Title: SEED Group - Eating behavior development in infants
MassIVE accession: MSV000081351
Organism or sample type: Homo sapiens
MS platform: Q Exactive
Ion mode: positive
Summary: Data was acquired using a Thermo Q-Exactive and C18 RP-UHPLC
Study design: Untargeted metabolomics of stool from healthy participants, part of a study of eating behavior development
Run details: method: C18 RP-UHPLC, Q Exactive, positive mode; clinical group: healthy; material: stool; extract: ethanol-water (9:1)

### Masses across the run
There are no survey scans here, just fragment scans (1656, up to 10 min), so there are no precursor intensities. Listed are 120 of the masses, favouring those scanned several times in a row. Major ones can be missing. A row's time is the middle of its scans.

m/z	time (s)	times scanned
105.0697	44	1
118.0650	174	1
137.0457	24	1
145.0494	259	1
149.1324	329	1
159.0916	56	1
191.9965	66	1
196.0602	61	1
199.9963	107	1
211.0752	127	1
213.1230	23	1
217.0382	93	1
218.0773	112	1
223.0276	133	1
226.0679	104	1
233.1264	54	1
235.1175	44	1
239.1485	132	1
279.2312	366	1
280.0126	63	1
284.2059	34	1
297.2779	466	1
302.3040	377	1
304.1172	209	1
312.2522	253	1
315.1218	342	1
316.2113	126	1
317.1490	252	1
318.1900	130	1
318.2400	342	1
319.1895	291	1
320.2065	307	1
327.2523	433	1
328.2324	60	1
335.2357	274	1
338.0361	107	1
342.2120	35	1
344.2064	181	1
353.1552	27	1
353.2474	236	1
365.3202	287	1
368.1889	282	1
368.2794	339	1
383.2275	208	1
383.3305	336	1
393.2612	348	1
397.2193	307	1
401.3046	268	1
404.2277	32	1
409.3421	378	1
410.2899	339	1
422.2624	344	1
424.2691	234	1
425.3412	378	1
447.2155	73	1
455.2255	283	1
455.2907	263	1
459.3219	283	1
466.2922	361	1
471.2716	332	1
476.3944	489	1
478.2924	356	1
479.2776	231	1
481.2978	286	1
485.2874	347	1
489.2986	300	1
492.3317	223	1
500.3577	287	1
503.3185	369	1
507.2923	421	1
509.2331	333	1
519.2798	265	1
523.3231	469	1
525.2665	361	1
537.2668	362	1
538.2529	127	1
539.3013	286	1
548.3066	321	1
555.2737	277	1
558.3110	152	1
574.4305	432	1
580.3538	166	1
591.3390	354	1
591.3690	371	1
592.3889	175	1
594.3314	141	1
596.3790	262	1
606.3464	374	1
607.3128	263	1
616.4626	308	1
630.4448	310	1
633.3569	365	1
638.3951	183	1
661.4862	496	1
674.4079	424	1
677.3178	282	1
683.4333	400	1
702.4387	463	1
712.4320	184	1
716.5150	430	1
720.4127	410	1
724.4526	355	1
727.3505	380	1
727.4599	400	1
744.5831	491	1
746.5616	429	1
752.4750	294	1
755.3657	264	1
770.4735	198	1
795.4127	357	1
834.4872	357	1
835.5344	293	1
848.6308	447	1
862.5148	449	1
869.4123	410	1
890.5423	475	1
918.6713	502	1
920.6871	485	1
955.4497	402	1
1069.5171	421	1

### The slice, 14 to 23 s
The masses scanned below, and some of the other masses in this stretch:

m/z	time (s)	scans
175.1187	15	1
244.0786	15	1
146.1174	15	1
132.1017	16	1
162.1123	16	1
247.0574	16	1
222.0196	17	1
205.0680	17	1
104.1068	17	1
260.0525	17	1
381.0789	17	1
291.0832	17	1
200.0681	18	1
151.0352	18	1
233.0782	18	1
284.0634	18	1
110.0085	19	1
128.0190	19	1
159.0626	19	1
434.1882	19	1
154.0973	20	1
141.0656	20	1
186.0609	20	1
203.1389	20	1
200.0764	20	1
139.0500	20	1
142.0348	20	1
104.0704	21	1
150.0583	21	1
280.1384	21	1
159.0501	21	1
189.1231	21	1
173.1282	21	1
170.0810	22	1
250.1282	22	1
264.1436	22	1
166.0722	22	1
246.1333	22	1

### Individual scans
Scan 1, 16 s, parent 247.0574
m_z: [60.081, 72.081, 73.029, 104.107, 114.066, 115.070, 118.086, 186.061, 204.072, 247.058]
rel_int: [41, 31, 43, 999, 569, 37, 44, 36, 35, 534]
Tentative composition C6H16O8P+. The call may need more than this one scan.

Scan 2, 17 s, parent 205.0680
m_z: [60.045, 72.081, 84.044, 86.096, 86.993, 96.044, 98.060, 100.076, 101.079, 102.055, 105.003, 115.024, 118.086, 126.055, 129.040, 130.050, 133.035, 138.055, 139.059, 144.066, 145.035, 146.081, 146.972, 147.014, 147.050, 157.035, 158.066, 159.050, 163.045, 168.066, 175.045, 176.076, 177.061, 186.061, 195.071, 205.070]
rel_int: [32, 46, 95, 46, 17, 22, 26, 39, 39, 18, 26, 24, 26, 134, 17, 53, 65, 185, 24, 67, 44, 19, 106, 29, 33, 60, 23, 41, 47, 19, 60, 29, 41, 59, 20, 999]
By mass alone: 138.055 C7H8NO2+, 130.050 C5H8NO3+, 126.055 C6H8NO2+, 102.055 C4H8NO2+, 100.076 C5H10NO+, 98.060 C5H8NO+, 96.044 C5H6NO+, 84.044 C4H6NO+, 60.045 C2H6NO+. Possible markers: 84.044 (glutamate or glutamine fragment).

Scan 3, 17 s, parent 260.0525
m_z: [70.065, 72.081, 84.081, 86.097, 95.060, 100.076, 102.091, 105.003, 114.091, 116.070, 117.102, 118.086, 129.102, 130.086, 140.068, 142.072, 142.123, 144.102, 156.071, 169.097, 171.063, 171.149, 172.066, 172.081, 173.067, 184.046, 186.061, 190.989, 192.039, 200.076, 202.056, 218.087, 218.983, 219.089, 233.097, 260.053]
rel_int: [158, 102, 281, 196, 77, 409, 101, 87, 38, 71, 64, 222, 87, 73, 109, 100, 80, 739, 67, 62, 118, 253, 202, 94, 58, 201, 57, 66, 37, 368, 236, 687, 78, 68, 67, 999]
Reads as inorganic or metal-containing ion. A better scan would help confirm this. Estimated probability 0.78.

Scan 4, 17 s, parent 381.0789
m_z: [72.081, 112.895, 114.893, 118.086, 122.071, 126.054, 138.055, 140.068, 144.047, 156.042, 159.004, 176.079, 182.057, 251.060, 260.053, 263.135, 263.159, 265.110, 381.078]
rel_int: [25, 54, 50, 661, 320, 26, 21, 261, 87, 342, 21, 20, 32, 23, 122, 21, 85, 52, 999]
By mass alone: 122.071 C6H8N3+, 118.086 C5H12NO2+.

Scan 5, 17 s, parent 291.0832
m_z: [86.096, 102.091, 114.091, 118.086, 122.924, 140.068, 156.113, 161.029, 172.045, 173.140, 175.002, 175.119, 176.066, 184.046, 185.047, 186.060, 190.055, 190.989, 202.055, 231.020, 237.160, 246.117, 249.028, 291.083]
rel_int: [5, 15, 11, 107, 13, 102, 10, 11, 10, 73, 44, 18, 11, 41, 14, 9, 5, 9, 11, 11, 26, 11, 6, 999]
By mass alone: 118.086 C5H12NO2+.

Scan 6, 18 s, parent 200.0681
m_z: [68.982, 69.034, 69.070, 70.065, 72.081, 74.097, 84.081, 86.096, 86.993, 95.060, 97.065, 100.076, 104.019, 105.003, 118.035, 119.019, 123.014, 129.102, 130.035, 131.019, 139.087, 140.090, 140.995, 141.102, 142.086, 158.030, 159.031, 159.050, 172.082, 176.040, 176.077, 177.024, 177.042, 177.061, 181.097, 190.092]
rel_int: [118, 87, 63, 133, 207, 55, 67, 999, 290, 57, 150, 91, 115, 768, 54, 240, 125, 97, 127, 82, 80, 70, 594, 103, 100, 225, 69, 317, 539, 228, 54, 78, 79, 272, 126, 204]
Tentative composition C7H15KNO3+. This ion alone may not settle the call. Some main peaks are unassigned, so the spectrum may be mixed.

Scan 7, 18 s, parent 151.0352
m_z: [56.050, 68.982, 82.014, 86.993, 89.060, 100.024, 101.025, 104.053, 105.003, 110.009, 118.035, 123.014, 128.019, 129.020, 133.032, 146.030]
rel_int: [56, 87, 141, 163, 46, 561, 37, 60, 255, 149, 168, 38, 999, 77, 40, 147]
Reads as magnesium adduct ion (MgC5H7N2O2+). Estimated probability 0.79.

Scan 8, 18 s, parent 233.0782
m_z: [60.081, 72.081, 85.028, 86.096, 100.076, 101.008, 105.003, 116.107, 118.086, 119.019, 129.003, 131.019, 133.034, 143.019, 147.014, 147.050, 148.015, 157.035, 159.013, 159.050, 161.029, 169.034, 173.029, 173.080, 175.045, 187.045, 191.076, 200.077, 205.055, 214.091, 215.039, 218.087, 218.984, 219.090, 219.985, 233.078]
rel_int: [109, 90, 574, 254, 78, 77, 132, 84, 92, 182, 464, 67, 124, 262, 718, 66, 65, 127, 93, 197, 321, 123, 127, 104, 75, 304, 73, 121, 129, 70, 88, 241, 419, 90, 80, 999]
By mass alone: 118.086 C5H12NO2+, 116.107 C6H14NO+, 100.076 C5H10NO+, 86.096 C5H12N+, 85.028 C4H5O2+, 72.081 C4H10N+, 60.081 C3H10N+. Possible markers: 86.096 (leucine or isoleucine immonium), 85.028 (the acylcarnitine marker).

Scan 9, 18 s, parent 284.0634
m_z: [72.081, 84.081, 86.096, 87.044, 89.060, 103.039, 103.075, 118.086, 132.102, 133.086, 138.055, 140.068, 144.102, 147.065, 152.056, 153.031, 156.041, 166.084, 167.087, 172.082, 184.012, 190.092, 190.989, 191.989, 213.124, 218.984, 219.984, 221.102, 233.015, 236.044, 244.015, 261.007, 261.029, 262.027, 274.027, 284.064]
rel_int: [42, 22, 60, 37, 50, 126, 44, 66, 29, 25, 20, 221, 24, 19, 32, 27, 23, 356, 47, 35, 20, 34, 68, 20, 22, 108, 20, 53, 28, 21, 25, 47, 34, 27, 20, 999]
By mass alone: 147.065 C6H11O4+, 138.055 C7H8NO2+, 132.102 C6H14NO2+, 118.086 C5H12NO2+, 103.075 C5H11O2+, 103.039 C4H7O3+, 89.060 C4H9O2+, 87.044 C4H7O2+, 72.081 C4H10N+.

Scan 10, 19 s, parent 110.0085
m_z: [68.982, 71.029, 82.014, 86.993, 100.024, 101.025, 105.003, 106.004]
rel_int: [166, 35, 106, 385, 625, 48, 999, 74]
Reads as magnesium adduct ion (MgC3H4NO2+). Estimated probability 0.96.

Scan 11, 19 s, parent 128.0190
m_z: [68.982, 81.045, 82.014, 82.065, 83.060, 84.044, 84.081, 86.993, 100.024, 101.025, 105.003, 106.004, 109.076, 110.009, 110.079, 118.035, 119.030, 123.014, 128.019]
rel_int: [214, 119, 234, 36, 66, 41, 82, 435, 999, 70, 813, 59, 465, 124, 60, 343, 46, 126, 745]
Reads as magnesium adduct ion (MgC3H6NO3+). Estimated probability 0.68.

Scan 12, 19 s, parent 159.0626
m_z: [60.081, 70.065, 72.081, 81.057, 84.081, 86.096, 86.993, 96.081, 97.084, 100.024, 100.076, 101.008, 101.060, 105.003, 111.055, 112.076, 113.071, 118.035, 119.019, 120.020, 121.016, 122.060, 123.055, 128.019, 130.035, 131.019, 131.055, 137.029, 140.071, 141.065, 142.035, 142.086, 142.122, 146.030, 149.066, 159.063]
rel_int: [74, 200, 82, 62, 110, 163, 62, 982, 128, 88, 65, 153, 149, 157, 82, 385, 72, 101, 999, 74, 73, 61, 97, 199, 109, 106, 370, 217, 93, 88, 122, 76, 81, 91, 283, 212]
By mass alone: 113.071 C5H9N2O+, 111.055 C5H7N2O+.

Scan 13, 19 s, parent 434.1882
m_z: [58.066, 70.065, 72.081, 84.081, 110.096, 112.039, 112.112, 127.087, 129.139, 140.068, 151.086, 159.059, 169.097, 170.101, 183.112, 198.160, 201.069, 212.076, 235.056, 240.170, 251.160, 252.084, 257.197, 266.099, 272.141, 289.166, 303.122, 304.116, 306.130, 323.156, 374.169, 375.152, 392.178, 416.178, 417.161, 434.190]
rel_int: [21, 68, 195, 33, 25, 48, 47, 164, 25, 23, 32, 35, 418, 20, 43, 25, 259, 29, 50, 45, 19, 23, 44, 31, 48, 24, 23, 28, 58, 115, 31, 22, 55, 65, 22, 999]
Ion C17H32N5O4S2+, likely [M+H]+ of C17H31N5O4S2; structure open. Estimated probability 0.87.
Annotated peaks:
- 434.190 C17H32N5O4S2+ precursor
- 417.161 C17H29N4O4S2+ loss of NH3
- 416.178 C17H30N5O3S2+ loss of H2O
- 392.178 C15H30N5O3S2+ loss of C2H2O
- 375.152 C15H27N4O3S2+ loss of C2H5NO
- 323.156 C12H27N4O2S2+ loss of C5H5NO2
- 306.130 C12H24N3O2S2+ loss of C5H8N2O2
- 266.099 C9H20N3O2S2+ loss of C8H12N2O2
- 257.197 C12H25N4O2+ loss of C5H7NO2S2
- 240.170 C12H22N3O2+ loss of C5H10N2O2S2
- 212.076 C7H18NO2S2+
- 198.160 C10H20N3O+
- 183.112 C9H15N2O2+
- 169.097 C8H13N2O2+
- 159.059 C6H11N2OS+
- 151.086 C8H11N2O+
- 129.139 C7H17N2+
- 127.087 C6H11N2O+
- 112.112 C7H14N+
- 112.039 C5H6NO2+
- 110.096 C7H12N+
- 84.081 C5H10N+
- 72.081 C4H10N+
- 70.065 C4H8N+
- 58.066 C3H8N+

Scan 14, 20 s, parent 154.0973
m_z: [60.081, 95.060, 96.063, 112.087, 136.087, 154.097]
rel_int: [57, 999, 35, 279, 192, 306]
[M+H]+ of C7H11N3O, probably N-Acetylhistamine, CC(=O)NCCc1c[nH]cn1. Estimated probability 0.88.
Annotated peaks:
- 154.097 C7H12N3O+ precursor
- 136.087 C7H10N3+ loss of H2O
- 112.087 C5H10N3+ loss of C2H2O
- 95.060 C5H7N2+ (*CCc1c[nH]cn1)
- 60.081 C3H10N+ loss of C4H2N2O
Possible structures for C7H11N3O [M+H]+ (probability):
- N-Acetylhistamine, CC(=O)NCCc1c[nH]cn1, p=88%
- something else, p=12%

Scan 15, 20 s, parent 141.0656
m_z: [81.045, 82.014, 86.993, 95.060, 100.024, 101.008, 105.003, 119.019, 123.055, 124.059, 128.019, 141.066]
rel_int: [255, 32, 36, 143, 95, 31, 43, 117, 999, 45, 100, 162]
Ion C6H9N2O2+, likely [M+H]+ of C6H8N2O2; structure open. Estimated probability 0.94.
Annotated peaks:
- 141.066 C6H9N2O2+ precursor
- 123.055 C6H7N2O+ loss of H2O
- 95.060 C5H7N2+ loss of CH2O2
- 81.045 C4H5N2+ loss of C2H4O2
Possible structures for C6H8N2O2 [M+H]+ (probability):
- imidazole propionate, O=C(O)CCc1c[nH]cn1, p=47%
- 2-(1,2-dihydropyrazin-2-yl)acetic acid, O=C(O)CC1C=NC=CN1, p=5%
- something else, p=48%

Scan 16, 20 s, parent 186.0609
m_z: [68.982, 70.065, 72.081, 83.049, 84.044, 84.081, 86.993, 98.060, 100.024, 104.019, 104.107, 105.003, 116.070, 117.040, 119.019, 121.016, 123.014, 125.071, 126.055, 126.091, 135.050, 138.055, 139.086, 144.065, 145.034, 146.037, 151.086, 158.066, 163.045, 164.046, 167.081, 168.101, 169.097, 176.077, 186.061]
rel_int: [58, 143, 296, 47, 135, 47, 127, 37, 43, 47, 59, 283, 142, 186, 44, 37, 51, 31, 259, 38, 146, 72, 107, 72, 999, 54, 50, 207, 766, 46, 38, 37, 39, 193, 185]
Losses from the precursor: CO to 158.066. By mass alone: 116.070 C5H10NO2+.

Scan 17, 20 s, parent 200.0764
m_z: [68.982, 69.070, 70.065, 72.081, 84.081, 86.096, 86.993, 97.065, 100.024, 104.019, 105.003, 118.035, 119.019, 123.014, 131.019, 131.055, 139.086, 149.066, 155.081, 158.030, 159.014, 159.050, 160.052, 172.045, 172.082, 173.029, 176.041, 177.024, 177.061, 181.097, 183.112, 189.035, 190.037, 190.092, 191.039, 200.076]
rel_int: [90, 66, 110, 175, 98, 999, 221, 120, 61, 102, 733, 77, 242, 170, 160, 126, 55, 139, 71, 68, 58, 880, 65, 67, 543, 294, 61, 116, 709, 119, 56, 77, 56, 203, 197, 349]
Losses from the precursor: CO to 172.082.

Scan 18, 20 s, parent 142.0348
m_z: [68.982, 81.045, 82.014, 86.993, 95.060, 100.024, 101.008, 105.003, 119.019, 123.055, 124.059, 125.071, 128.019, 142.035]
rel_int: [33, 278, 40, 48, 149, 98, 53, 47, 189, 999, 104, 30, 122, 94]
Reads as magnesium adduct ion (MgC4H8NO3+). Estimated probability 0.57.

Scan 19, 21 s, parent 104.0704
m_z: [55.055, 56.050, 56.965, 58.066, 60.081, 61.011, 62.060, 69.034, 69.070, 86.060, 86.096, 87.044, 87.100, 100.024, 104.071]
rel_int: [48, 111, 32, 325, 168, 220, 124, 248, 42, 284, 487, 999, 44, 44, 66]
[M+H]+ of C4H9NO2, probably gamma-Aminobutyric acid, NCCCC(=O)O. Estimated probability 0.73. Class: Carboxylic acids and derivatives.
Annotated peaks:
- 104.071 C4H10NO2+ precursor
- 87.044 C4H7O2+ loss of NH3
- 86.060 C4H8NO+ loss of H2O
- 69.034 C4H5O+ loss of H2O + NH3
- 62.060 C2H8NO+ loss of C2H2O
- 60.081 C3H10N+ loss of CO2
- 58.066 C3H8N+ loss of CH2O2
- 56.050 C3H6N+ loss of CH4O2
Possible structures for C4H9NO2 [M+H]+ (probability):
- gamma-Aminobutyric acid, NCCCC(=O)O, p=73%
- something else, p=27%

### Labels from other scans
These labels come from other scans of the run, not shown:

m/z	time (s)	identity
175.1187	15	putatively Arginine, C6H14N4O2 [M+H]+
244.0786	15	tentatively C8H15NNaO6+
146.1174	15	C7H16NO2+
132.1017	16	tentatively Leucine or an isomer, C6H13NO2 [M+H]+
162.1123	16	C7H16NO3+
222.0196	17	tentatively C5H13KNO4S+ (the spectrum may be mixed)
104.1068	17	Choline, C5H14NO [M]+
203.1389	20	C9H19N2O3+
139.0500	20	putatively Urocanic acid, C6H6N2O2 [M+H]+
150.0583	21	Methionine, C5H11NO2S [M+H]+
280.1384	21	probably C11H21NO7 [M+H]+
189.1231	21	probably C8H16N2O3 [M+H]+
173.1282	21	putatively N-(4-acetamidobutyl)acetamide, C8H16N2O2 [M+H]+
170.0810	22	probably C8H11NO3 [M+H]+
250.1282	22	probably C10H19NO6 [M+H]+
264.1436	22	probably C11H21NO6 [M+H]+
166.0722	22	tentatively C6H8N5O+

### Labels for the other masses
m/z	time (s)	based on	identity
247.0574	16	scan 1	tentatively C6H16O8P+
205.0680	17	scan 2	unknown
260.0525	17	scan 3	probably an inorganic or metal-containing ion
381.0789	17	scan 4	unknown
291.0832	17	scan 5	unknown
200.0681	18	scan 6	tentatively C7H15KNO3+ (the spectrum may be mixed)
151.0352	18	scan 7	probably a magnesium adduct ion
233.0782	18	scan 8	unknown
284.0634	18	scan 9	unknown
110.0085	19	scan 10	probably a magnesium adduct ion
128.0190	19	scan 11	probably a magnesium adduct ion
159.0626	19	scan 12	unknown
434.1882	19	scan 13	probably C17H31N5O4S2 [M+H]+
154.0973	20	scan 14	likely N-Acetylhistamine, C7H11N3O [M+H]+
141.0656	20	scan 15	probably C6H8N2O2 [M+H]+
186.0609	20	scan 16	unknown
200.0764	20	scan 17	unknown
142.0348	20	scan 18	probably a magnesium adduct ion
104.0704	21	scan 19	likely gamma-Aminobutyric acid, C4H9NO2 [M+H]+
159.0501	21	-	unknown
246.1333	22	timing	probably [M+H-H2O]+ of the molecule that gives 264.1436 (C11H21NO6)

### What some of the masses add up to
- At 22 s, 2 masses probably come from one molecule, C11H21NO6: 264.1436 [M+H]+ and 246.1333 [M+H-H2O]+.